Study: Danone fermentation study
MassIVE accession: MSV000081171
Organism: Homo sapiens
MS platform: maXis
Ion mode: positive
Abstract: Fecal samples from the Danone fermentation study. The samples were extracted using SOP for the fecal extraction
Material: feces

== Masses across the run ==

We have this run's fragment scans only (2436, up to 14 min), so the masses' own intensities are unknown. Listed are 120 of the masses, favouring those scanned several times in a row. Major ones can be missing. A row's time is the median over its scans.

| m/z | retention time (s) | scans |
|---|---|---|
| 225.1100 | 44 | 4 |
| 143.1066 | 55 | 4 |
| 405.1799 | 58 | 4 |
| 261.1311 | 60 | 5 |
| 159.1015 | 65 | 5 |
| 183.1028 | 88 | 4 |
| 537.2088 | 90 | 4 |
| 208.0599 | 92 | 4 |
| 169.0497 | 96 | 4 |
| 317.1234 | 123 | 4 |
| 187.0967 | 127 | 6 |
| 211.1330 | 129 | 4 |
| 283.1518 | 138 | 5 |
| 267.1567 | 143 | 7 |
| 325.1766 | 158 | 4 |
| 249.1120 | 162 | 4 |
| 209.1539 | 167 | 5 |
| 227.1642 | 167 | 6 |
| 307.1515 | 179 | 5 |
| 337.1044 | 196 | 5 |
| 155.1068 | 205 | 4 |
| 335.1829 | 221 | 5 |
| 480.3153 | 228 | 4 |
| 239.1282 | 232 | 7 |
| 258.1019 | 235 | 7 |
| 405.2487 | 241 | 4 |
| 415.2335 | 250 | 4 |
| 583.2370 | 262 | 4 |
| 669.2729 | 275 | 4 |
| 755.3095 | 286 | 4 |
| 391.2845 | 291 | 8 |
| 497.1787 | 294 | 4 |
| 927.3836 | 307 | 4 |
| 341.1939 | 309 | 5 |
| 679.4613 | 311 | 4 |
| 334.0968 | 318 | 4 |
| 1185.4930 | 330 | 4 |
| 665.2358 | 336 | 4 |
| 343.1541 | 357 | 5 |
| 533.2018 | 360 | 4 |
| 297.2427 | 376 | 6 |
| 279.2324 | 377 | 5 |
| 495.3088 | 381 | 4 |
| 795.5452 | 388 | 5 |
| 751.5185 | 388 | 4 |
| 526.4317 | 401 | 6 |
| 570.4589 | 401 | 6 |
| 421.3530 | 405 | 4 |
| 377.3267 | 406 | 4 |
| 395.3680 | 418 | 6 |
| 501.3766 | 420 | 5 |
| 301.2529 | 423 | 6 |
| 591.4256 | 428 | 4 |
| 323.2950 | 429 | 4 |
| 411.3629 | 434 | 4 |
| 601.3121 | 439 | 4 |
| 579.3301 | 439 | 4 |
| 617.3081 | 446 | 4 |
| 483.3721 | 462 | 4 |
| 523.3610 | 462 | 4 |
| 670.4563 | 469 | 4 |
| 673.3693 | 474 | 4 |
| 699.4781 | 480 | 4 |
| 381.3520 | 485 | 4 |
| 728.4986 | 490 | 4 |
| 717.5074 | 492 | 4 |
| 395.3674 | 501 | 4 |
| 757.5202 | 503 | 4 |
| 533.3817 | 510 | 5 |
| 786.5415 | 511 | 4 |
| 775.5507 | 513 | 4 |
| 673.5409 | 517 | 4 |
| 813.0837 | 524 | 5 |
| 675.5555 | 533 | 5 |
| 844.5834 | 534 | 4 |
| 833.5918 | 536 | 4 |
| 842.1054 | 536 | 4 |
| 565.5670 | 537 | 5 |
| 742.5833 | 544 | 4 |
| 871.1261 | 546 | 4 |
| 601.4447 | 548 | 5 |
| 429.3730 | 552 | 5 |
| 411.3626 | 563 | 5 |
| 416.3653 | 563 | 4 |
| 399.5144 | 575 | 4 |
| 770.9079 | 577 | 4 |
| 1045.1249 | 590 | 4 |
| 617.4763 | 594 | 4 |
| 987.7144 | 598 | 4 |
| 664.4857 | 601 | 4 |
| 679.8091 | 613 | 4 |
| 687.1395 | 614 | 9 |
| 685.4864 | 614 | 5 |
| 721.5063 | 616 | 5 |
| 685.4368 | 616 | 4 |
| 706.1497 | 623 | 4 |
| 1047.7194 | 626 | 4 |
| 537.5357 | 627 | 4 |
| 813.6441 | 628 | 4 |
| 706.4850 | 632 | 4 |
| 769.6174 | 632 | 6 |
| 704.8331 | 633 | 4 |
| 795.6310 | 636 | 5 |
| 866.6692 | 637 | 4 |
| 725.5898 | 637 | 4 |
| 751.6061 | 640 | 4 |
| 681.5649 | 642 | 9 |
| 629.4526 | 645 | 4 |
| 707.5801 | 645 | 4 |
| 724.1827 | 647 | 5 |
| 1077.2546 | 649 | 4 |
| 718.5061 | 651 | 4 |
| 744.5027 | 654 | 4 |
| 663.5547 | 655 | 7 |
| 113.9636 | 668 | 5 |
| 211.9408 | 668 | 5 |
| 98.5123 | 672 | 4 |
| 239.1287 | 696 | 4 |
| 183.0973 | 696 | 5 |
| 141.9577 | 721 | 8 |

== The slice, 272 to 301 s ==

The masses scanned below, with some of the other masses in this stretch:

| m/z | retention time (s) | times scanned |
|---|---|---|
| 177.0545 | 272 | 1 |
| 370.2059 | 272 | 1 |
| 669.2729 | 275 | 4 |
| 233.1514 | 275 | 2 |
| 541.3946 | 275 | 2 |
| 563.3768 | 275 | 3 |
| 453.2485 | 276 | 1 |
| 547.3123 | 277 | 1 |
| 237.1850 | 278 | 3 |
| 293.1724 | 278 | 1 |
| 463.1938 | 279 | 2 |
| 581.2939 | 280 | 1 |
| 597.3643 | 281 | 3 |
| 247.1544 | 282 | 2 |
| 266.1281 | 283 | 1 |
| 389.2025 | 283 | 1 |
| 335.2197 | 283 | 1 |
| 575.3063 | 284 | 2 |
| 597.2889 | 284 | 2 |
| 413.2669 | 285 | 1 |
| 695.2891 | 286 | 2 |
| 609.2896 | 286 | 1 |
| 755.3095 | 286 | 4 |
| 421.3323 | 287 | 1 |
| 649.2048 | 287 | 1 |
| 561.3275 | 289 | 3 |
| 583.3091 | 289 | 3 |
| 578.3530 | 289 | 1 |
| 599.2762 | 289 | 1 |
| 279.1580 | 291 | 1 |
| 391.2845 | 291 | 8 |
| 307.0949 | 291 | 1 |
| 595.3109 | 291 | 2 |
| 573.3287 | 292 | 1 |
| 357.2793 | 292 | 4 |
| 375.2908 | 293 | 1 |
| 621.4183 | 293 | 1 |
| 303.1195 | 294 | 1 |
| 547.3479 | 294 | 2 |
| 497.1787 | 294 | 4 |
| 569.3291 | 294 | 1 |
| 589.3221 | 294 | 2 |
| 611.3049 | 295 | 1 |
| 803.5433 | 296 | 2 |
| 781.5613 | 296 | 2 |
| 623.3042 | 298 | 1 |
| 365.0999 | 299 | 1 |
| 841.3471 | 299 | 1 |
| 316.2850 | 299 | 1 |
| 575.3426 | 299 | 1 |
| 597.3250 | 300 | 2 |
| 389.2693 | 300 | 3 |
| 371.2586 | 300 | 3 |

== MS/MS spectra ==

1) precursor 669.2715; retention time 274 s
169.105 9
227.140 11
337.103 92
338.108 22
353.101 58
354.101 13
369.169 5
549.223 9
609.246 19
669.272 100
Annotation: Ion formula probably C30H46NaO15+. This scan alone may not settle the call.

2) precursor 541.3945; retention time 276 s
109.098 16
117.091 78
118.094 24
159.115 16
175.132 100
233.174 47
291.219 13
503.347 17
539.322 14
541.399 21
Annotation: [M+H]+ of C27H56O10, probably PPG (9), CC(O)COC(C)COC(C)COC(C)COC(C)COC(C)COC(C)COC(C)COC(C)CO.

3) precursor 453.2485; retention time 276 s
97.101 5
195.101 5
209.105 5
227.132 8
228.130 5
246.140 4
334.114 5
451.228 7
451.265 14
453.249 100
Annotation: Ion formula probably C24H37O8+. Another ion of the same compound would help confirm this.

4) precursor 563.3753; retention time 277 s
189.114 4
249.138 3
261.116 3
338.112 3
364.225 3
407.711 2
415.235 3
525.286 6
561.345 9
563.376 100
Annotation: Elutes with scan 2, and the two masses fit one molecule, C27H56O10, as [M+H]+ there and [M+Na]+ here. The ion is then C27H56NaO10+.

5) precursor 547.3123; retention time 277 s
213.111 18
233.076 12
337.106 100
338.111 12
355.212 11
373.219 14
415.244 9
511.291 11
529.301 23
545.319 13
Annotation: Mass differences fit H2O to 529.301, 2 H2O to 511.291.

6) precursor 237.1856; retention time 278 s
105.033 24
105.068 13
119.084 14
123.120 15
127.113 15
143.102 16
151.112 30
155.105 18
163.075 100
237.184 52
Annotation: Composition C15H25O2+; not identified further. This scan alone may not settle the call.

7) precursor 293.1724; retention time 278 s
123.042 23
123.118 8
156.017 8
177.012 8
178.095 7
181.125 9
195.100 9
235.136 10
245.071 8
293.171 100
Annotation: No annotation.

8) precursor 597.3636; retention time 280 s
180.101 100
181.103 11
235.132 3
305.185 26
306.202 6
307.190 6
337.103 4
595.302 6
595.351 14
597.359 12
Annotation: [M+H]+ of C33H48N4O6; best candidate, uncertain: Stercobilinogen, CCC1C(=O)NC(Cc2[nH]c(Cc3[nH]c(CC4NC(=O)C(C)C4CC)c(C)c3CCC(=O)O)c(CCC(=O)O)c2C)C1C. Confidence 0.67. Likely class: Tetrapyrroles and derivatives.
Possible structures for C33H48N4O6 [M+H]+ (probability):
- Stercobilinogen, CCC1C(=O)NC(Cc2[nH]c(Cc3[nH]c(CC4NC(=O)C(C)C4CC)c(C)c3CCC(=O)O)c(CCC(=O)O)c2C)C1C, p=0.67
- none of these, p=0.33
Annotated peaks:
- 180.101 = C10H14NO2+
- 305.185 = C17H25N2O3+
- 306.202 = C13H28N3O5+
- 597.359 = C33H49N4O6+ precursor

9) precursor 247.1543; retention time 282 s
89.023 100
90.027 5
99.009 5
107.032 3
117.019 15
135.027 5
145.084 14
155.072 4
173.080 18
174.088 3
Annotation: Likely formula C12H22O5 ([M+H]+, ion C12H23O5+). This scan alone may not settle the call. Confidence 0.93.
Possible structures for C12H22O5 [M+H]+ (probability):
- dibutyl (s)-malate, CCCCOC(=O)CC(O)C(=O)OCCCC, p=0.17
- butyl 2-(2-butoxy-2-oxoethoxy)acetate, CCCCOC(=O)COCC(=O)OCCCC, p=0.05
- none of these, p=0.78
Annotated peaks:
- 89.023 = C3H5O3+
- 99.009 = C4H3O3+
- 117.019 = C4H5O4+
- 173.080 = C8H13O4+ (loss of C4H10O)

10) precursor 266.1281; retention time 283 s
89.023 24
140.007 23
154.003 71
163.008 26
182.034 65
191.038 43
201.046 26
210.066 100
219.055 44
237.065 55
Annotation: Mass differences fit C4H8 to 210.066.

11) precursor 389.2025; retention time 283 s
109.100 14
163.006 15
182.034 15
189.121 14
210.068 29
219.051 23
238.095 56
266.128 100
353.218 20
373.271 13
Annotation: Unassigned.

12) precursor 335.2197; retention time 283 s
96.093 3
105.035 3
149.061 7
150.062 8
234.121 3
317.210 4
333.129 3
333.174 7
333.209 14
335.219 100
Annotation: Ion formula probably C18H32NaO4+. This scan alone may not settle the call.

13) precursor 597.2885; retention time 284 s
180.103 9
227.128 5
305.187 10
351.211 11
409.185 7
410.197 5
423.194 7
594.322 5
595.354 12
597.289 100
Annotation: Composition C28H46NaO12+; not identified further. Another ion of the same compound would help confirm this.

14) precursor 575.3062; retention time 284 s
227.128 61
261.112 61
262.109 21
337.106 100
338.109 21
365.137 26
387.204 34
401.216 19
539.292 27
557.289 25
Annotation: Ion formula probably C28H47O12+. This scan alone may not settle the call.

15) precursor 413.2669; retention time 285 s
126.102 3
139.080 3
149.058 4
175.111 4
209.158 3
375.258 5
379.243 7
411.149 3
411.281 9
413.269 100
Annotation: Ion formula probably C24H38NaO4+. This scan alone may not settle the call.

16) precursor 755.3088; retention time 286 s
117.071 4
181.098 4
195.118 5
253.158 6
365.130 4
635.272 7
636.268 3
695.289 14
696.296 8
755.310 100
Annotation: Ion formula probably C34H52NaO17+. This scan alone may not settle the call.

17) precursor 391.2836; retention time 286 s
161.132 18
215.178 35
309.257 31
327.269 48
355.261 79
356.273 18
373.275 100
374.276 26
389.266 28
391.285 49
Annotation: Composition C24H39O4+; not identified further. This scan alone may not settle the call. Confidence 0.98.
Annotated peaks:
- 161.132 = C12H17+
- 309.257 = C23H33+
- 327.269 = C23H35O+ (loss of CH2O2 + H2O)
- 373.275 = C24H37O3+ (loss of H2O)
- 391.285 = C24H39O4+ precursor

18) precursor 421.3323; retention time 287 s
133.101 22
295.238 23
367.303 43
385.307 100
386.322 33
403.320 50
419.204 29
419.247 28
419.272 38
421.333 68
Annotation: Composition C26H45O4+; not identified further. This scan alone may not settle the call.

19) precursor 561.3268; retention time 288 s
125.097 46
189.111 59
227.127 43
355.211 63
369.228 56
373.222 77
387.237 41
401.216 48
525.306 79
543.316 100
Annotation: Ion formula probably C28H49O11+.
Annotated peaks:
- 189.111 = C9H17O4+
- 227.127 = C12H19O4+
- 355.211 = C19H31O6+
- 369.228 = C20H33O6+
- 373.222 = C19H33O7+
- 387.237 = C20H35O7+
- 401.216 = C20H33O8+
- 525.306 = C28H45O9+ (loss of 2 H2O)
- 543.316 = C28H47O10+ (loss of H2O)

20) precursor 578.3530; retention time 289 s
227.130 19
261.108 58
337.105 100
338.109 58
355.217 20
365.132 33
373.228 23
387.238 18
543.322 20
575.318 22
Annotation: Ion formula probably C28H52NO11+. Another ion of the same compound would help confirm this.

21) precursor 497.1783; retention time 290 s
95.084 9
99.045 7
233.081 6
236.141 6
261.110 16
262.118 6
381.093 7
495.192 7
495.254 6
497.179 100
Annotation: Ion formula probably C25H30NaO9+.

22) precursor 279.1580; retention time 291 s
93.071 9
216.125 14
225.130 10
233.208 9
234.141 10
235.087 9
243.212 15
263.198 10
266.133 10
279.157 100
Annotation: Ion formula probably C14H24NaO4+. This scan alone may not settle the call.

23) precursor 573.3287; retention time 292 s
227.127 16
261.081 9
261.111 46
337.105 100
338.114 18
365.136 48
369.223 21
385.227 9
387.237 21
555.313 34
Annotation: Unassigned.

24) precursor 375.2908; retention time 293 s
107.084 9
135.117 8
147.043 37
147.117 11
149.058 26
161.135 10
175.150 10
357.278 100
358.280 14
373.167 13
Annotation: Composition C24H39O3+; not identified further. This scan alone may not settle the call. Confidence 0.97.
Annotated peaks:
- 135.117 = C10H15+
- 147.117 = C11H15+
- 357.278 = C24H37O2+ (loss of H2O)

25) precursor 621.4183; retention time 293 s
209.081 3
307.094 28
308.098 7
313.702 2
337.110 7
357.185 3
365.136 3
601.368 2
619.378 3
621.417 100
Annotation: Composition C30H62NaO11+; not identified further. Another ion of the same compound would help confirm this.

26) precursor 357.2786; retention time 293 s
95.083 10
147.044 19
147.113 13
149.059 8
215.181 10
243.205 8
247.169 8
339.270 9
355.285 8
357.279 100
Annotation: Ion formula probably C24H37O2+.

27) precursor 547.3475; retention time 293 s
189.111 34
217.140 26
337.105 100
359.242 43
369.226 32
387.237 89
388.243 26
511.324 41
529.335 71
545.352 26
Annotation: Ion formula probably C28H51O10+. This scan alone may not settle the call.

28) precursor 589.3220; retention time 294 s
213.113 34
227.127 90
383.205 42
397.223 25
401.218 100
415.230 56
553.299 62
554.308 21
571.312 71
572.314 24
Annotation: Ion formula probably C29H49O12+.
Annotated peaks:
- 213.113 = C11H17O4+
- 227.127 = C12H19O4+
- 397.223 = C21H33O7+
- 401.218 = C20H33O8+
- 554.308 = C29H46O10+•
- 571.312 = C29H47O11+ (loss of H2O)

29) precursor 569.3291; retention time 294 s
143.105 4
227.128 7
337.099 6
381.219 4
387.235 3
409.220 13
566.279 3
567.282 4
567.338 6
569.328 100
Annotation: Ion formula probably C28H50NaO10+. Another ion of the same compound would help confirm this.

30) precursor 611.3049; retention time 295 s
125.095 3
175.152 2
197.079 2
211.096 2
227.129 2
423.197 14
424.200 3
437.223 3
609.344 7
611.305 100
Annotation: Composition C29H48NaO12+; not identified further. This scan alone may not settle the call.

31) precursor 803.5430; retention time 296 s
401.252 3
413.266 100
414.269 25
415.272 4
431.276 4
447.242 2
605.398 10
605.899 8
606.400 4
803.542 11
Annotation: Composition C48H76NaO8+; not identified further. This scan alone may not settle the call. Confidence 0.95.
Annotated peaks:
- 413.266 = C24H38NaO4+
- 431.276 = C24H40NaO5+
- 803.542 = C48H76NaO8+ precursor

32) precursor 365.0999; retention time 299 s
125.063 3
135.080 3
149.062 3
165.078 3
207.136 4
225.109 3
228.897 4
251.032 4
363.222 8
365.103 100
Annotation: Ion formula probably C19H18NaO6+. This scan alone may not settle the call.

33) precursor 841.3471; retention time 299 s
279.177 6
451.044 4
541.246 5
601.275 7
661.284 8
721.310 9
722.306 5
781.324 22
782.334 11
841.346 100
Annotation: Ion formula probably C38H58NaO19+. This scan alone may not settle the call. Confidence 0.83.
Annotated peaks:
- 541.246 = C21H42NaO14+
- 661.284 = C32H46NaO13+
- 781.324 = C36H54NaO17+ (loss of C2H4O2)
- 782.334 = C36H55NaO17+•
- 841.346 = C38H58NaO19+ precursor

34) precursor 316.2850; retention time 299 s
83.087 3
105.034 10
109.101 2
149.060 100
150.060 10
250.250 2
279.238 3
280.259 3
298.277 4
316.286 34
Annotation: Ion formula probably C18H38NO3+. This scan alone may not settle the call.

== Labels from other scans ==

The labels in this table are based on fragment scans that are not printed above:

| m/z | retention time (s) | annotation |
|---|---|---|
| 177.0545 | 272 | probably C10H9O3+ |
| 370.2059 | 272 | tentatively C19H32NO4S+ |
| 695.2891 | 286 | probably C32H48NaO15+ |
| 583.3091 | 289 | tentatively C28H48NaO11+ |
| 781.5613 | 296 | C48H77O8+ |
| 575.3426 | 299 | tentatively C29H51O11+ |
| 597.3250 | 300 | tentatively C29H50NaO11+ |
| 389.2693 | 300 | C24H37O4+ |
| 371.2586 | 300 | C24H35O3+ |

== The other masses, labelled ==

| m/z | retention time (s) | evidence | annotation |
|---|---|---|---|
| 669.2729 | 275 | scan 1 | tentatively C30H46NaO15+ |
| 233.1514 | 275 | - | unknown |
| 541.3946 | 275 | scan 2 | likely PPG (9), C27H56O10 [M+H]+, usually a lab contaminant |
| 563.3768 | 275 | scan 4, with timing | probably [M+Na]+ of the molecule that gives 541.3946 (likely PPG (9)), usually a lab contaminant |
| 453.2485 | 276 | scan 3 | tentatively C24H37O8+ |
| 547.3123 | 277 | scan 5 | unknown |
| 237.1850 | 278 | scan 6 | probably C15H25O2+ |
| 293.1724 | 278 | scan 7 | unknown |
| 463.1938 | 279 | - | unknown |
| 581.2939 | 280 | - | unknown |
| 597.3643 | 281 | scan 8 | tentatively Stercobilinogen, C33H48N4O6 [M+H]+ |
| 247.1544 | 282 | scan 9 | probably C12H22O5 [M+H]+ |
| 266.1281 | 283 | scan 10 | unknown |
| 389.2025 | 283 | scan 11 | unknown |
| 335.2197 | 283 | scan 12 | tentatively C18H32NaO4+ |
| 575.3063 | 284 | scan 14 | tentatively C28H47O12+ |
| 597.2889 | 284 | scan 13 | probably C28H46NaO12+ |
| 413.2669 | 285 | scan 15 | tentatively C24H38NaO4+ |
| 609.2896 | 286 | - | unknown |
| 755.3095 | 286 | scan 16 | tentatively C34H52NaO17+ |
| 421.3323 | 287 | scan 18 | probably C26H45O4+ |
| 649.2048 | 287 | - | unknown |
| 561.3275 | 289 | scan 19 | tentatively C28H49O11+ |
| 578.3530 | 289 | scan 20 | tentatively C28H52NO11+ |
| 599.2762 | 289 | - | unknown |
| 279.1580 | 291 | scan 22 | tentatively C14H24NaO4+ |
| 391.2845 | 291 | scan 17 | probably C24H39O4+ |
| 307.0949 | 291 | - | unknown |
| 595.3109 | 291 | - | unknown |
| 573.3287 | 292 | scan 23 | unknown |
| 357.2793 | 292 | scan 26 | tentatively C24H37O2+ |
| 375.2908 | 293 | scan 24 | probably C24H39O3+ |
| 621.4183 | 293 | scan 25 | probably C30H62NaO11+ |
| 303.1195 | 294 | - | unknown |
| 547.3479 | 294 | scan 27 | tentatively C28H51O10+ |
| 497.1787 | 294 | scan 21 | tentatively C25H30NaO9+ |
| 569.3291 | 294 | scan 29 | tentatively C28H50NaO10+ |
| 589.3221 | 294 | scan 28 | tentatively C29H49O12+ |
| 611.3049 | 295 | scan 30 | probably C29H48NaO12+ |
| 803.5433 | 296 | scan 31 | probably C48H76NaO8+ |
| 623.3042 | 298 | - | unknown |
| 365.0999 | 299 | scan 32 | tentatively C19H18NaO6+ |
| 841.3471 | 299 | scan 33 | tentatively C38H58NaO19+ |
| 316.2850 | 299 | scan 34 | tentatively C18H38NO3+ |

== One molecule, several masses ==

- At 275 s, 2 masses probably come from one molecule, likely PPG (9) (C27H56O10), usually a lab contaminant: 541.3946 [M+H]+ and 563.3768 [M+Na]+.